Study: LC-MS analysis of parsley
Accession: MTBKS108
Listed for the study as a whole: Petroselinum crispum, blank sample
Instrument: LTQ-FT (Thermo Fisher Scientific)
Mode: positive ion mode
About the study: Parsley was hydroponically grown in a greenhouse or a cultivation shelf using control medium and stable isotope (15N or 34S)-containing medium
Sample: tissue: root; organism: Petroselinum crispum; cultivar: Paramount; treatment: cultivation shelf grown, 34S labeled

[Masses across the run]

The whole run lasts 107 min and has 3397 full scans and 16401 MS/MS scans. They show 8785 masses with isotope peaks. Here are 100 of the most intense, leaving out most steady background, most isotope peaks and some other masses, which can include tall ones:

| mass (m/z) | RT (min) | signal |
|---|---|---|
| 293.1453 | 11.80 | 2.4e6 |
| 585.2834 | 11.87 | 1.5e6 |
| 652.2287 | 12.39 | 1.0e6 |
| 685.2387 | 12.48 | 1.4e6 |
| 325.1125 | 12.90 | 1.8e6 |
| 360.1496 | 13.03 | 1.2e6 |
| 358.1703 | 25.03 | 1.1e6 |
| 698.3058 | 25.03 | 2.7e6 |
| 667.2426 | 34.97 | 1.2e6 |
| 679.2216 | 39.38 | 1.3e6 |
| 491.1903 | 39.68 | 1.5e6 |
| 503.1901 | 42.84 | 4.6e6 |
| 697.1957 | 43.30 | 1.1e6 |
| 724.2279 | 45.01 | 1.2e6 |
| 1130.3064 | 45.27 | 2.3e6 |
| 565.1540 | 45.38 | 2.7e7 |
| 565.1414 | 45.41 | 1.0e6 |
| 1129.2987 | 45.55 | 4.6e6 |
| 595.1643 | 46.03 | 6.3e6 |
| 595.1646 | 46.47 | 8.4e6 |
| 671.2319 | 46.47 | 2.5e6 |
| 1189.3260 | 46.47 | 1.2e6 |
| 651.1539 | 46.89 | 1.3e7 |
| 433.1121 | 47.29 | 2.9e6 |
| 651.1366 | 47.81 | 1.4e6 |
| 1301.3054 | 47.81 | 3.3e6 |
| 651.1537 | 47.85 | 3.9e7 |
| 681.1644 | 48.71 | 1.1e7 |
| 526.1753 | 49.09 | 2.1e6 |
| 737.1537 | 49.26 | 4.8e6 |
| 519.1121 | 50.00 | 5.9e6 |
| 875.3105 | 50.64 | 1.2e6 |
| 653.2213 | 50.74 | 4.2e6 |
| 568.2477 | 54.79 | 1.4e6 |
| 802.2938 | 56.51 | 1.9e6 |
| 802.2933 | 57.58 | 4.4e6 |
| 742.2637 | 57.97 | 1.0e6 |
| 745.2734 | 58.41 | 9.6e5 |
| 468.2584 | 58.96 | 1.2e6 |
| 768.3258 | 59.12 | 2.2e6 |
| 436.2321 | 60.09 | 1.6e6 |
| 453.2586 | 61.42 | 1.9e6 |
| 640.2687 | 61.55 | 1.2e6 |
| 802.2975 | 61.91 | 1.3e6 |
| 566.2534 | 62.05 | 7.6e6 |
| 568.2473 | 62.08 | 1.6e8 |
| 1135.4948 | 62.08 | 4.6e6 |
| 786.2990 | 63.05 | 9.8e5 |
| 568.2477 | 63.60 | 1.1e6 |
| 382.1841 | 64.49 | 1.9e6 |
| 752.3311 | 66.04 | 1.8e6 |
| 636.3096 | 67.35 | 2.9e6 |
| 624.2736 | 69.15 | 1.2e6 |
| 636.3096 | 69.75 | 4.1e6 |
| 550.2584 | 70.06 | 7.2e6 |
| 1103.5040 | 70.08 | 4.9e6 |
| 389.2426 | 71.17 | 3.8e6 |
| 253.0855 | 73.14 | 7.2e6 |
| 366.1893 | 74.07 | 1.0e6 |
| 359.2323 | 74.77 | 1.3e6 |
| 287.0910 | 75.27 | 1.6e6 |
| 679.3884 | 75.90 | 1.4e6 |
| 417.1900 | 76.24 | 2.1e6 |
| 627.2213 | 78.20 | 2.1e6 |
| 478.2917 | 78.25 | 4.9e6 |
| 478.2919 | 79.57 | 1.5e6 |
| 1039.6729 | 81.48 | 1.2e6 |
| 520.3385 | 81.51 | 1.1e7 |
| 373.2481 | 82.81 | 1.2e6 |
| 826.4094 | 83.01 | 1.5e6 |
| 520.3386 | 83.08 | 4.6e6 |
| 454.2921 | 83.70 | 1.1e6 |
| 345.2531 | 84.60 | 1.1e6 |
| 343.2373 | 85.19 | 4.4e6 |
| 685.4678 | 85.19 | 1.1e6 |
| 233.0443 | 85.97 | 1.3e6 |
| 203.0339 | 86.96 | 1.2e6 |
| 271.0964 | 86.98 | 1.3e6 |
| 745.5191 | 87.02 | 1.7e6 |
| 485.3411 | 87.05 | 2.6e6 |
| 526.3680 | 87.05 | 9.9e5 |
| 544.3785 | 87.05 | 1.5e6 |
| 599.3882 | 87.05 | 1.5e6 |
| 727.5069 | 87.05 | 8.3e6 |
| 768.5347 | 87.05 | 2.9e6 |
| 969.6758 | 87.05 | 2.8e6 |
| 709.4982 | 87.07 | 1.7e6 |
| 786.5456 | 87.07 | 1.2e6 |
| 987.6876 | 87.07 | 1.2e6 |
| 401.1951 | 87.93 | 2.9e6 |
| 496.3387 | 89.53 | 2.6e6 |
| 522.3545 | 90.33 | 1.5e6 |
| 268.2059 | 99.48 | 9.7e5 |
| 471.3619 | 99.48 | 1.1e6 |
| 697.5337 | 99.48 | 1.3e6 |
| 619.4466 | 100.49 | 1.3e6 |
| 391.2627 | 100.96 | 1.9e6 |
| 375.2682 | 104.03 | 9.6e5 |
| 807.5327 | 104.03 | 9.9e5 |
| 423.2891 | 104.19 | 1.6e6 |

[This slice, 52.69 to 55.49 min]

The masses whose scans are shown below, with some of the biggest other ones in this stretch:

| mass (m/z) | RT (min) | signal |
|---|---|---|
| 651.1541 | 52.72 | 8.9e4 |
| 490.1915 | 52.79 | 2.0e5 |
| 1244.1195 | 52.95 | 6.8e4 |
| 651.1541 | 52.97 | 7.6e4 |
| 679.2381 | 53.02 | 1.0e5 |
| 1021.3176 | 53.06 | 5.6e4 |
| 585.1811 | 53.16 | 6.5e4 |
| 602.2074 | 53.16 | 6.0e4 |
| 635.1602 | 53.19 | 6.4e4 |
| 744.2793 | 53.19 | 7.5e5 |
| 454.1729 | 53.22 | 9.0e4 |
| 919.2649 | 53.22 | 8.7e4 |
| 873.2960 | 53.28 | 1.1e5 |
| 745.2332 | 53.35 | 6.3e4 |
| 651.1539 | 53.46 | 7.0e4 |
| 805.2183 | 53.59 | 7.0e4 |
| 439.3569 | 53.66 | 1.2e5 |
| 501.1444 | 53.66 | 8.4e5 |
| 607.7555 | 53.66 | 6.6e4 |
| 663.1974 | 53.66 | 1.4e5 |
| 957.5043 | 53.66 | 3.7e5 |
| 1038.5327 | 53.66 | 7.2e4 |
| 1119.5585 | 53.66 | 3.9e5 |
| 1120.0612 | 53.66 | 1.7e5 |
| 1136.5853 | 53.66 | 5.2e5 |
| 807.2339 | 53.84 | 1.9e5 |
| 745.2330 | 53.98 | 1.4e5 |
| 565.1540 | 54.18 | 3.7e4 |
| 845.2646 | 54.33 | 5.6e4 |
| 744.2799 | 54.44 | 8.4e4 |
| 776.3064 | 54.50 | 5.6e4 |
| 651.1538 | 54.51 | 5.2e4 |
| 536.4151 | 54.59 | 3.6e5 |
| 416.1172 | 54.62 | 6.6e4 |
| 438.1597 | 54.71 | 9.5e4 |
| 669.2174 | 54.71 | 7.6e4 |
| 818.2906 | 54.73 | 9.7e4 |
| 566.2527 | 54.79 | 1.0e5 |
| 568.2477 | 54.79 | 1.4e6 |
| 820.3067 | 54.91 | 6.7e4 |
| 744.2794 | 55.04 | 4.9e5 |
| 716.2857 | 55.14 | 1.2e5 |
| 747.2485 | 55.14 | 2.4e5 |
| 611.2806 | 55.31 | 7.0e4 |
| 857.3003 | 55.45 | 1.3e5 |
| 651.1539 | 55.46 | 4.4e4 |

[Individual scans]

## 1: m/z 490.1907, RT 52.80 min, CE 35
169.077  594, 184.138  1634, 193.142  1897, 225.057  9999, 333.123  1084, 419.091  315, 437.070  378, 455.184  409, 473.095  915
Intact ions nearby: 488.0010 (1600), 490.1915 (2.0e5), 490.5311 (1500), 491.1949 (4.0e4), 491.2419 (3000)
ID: Candidate ion formulas, none certain: C17H38N3O7P2S+ 0.18.

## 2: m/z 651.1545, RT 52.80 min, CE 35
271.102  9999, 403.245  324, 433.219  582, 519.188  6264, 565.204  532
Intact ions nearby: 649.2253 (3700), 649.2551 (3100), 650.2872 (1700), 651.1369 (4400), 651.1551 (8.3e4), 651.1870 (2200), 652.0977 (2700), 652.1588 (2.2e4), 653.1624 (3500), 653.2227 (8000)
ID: Candidate ion formulas, none certain: C24H38NaO15P2+ 0.09.

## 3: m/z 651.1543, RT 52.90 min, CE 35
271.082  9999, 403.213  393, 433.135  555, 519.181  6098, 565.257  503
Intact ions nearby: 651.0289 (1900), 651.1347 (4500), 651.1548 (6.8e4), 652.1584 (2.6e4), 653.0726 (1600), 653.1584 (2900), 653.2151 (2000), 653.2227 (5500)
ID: Candidate ion formulas, none certain: C23H32N4O16P+ 0.09.

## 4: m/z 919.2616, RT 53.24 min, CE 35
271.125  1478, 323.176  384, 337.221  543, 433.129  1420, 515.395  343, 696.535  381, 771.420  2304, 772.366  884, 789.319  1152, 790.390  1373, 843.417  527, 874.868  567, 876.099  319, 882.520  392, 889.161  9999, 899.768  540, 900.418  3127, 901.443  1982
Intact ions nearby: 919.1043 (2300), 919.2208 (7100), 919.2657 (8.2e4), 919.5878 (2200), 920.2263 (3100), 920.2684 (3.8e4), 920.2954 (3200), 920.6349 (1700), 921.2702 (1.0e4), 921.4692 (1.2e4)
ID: Ion formula probably C44H48NaO20+. Much of the strong signal is not assigned to this ion.

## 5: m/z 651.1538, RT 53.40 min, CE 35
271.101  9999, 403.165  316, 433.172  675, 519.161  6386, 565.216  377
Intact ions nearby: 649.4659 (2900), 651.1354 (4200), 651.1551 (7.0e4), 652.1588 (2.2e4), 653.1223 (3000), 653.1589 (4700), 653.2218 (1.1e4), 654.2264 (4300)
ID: Ion formula C29H31O17+; adduct and structure open. This scan alone may not settle the call.

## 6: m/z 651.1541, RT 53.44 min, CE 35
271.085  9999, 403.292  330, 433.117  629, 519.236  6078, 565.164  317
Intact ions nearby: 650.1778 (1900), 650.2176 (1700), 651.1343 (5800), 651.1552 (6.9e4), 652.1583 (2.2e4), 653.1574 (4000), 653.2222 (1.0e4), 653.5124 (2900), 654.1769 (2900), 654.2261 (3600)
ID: Ion formula C29H31O17+; adduct and structure open. This scan alone may not settle the call. Much of the strong signal is not assigned to this ion.

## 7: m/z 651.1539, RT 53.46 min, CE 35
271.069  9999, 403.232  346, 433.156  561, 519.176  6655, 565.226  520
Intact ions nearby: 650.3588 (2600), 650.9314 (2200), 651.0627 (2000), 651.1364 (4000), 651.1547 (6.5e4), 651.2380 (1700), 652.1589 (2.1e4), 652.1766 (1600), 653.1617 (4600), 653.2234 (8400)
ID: Ion formula C29H31O17+; adduct and structure open. This scan alone may not settle the call.

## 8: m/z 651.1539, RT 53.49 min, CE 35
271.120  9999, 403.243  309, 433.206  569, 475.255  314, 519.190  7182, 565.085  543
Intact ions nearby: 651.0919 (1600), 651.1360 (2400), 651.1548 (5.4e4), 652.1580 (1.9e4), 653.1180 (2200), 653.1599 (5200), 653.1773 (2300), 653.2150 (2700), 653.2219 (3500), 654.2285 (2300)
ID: Ion formula C29H31O17+; adduct and structure open. This scan alone may not settle the call.

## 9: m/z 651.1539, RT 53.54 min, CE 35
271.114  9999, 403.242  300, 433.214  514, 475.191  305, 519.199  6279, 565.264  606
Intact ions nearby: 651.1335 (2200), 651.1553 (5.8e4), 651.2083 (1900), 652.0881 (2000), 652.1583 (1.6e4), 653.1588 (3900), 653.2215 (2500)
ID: Ion formula C29H31O17+; adduct and structure open. This scan alone may not settle the call.

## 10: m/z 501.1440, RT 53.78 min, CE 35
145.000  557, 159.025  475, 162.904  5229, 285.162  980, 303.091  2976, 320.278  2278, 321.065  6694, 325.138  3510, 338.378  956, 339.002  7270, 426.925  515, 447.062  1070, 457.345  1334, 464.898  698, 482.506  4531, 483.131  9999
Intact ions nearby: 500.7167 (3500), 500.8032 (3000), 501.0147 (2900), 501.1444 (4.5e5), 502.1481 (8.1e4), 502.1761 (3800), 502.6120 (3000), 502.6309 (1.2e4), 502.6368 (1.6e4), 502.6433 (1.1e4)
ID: Not annotated.

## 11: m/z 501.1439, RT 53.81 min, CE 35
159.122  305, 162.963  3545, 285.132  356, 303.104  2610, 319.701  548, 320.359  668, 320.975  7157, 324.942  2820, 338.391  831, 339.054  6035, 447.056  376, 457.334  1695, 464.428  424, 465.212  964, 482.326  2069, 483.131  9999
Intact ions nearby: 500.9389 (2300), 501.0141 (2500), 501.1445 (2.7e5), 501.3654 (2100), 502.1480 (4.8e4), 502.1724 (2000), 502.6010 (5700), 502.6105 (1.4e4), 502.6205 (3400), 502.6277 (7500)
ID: Candidate ion formulas, none certain: C24H26FN4O3S2+ 0.95. If right, neutral C24H25FN4O3S2, [M+H]+. Assuming C24H26FN4O3S2+: assigned ions: 483.131 C24H24FN4O2S2+, 339.054 C16H11N4O3S+, 162.963 C3H3N2O2S2+.

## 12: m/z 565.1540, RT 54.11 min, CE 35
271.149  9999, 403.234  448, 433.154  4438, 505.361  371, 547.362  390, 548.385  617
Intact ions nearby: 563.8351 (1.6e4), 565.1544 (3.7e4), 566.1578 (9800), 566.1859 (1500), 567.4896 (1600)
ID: Ion formula C26H29O14+; adduct and structure open. This scan alone may not settle the call. Estimated probability 0.98.
Peak formulas, by exact mass: 271.149 C21H19+
Structure candidates, most likely first: Apiin, O=c1cc(-c2ccc(O)cc2)oc2cc(OC3OC(CO)C(O)C(O)C3OC3OCC(O)(CO)C3O)cc(O)c12 as [M+H]+ 23%; Pelargonidin 3-lathyroside, OCC1OC(Oc2cc3c(O)cc(O)cc3[o+]c2-c2ccc(O)cc2)C(OC2OCC(O)C(O)C2O)C(O)C1O as [M]+ 5%; not listed 72%

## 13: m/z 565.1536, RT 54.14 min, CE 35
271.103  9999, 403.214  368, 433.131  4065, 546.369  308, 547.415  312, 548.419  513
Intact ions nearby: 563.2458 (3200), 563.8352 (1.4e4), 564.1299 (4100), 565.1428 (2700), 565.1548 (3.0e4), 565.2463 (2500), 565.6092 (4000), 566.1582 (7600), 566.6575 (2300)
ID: Candidate ion formulas, none certain: C24H30NaO14+ 0.08.

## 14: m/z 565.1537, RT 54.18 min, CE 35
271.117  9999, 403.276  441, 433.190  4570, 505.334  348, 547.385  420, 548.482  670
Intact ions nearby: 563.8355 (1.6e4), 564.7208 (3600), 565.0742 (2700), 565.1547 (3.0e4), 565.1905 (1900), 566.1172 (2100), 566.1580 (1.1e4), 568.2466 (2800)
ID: Candidate ion formulas, none certain: C19H34O17P+ 0.09.

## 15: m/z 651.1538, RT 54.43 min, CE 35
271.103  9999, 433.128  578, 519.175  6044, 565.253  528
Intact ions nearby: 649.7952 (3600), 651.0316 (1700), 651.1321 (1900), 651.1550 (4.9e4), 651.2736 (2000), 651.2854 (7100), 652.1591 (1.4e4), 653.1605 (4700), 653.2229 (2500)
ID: Candidate ion formulas, none certain: C23H32N4O16P+ 0.10.

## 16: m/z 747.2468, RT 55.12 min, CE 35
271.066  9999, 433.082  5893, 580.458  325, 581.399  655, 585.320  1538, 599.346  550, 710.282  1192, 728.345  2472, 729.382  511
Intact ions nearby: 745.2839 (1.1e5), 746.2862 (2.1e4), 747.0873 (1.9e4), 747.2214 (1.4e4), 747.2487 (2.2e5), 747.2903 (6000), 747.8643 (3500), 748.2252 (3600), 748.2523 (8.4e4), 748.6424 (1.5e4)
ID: Candidate ion formulas, none certain: C40H45O10P2+ 0.08.

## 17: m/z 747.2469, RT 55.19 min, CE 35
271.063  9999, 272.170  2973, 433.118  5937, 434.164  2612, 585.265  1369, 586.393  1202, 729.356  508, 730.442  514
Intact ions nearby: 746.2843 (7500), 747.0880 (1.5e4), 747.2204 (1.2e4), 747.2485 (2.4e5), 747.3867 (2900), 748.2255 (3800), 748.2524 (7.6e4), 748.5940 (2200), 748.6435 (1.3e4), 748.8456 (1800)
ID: Candidate ion formulas, none certain: C26H50N2NaO17P2+ 0.11.

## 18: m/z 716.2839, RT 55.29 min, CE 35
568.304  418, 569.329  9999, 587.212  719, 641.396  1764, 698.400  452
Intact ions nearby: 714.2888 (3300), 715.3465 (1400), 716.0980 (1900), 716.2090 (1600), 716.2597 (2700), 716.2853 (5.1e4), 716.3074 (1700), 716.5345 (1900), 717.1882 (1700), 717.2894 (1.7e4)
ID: Candidate ion formulas, none certain: C41H43NNaO9+ 0.09.

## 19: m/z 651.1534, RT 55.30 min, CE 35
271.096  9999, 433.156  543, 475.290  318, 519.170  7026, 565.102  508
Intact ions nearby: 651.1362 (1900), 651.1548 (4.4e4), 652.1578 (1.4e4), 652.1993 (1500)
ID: Ion formula C29H31O17+; adduct and structure open. This scan alone may not settle the call. Estimated probability 0.96.
Peak formulas, by exact mass: 271.096 C16H15O4+

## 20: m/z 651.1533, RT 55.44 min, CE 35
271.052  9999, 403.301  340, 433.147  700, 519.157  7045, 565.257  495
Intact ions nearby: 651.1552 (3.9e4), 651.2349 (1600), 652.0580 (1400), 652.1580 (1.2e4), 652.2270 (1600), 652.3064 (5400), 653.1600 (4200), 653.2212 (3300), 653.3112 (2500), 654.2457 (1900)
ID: Candidate ion formulas, none certain: C22H36O20P+ 0.60. If right, neutral C22H35O20P, [M+H]+. Assuming C22H36O20P+: assigned product ions: 519.157 C18H31O17+, 433.147 C15H30O12P+, 271.052 C15H12O3P+.

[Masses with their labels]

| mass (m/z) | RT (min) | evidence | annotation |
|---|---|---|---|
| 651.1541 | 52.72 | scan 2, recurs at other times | unlabelled (perhaps background, or a peak's tail) |
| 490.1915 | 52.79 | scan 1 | unlabelled |
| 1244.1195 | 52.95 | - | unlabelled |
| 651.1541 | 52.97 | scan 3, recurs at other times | unlabelled (perhaps background, or a peak's tail) |
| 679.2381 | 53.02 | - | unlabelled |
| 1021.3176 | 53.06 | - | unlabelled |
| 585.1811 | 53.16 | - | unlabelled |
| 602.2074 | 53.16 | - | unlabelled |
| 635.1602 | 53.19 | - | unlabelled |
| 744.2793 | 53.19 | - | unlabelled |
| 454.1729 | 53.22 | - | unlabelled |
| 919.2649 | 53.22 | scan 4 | tentatively C44H48NaO20+ (the spectrum may be mixed) |
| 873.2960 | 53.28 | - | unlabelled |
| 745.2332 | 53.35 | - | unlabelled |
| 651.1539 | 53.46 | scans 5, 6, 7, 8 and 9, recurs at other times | probably C29H31O17+ (perhaps background, or a peak's tail) |
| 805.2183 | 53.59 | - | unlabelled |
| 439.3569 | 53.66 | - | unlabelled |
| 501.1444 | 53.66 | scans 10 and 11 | unlabelled |
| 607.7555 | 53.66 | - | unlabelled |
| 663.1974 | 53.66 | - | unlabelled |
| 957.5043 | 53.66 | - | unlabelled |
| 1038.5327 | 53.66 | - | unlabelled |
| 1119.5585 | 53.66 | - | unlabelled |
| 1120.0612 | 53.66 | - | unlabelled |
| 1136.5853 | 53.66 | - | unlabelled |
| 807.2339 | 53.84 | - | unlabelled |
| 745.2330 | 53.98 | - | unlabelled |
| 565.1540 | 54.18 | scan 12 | probably C26H29O14+ |
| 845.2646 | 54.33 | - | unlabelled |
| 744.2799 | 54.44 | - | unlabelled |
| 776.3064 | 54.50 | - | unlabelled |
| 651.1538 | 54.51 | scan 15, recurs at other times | unlabelled (perhaps background, or a peak's tail) |
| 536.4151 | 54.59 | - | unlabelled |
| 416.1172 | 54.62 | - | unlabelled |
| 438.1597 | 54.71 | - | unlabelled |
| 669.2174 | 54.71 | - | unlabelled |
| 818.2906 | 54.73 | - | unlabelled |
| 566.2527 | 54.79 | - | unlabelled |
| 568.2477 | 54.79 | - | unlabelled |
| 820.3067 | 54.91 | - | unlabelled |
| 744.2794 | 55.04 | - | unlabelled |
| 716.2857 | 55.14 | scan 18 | unlabelled |
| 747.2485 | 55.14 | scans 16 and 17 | unlabelled |
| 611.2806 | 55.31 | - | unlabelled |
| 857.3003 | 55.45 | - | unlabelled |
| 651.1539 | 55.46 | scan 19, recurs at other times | probably C29H31O17+ (perhaps background, or a peak's tail) |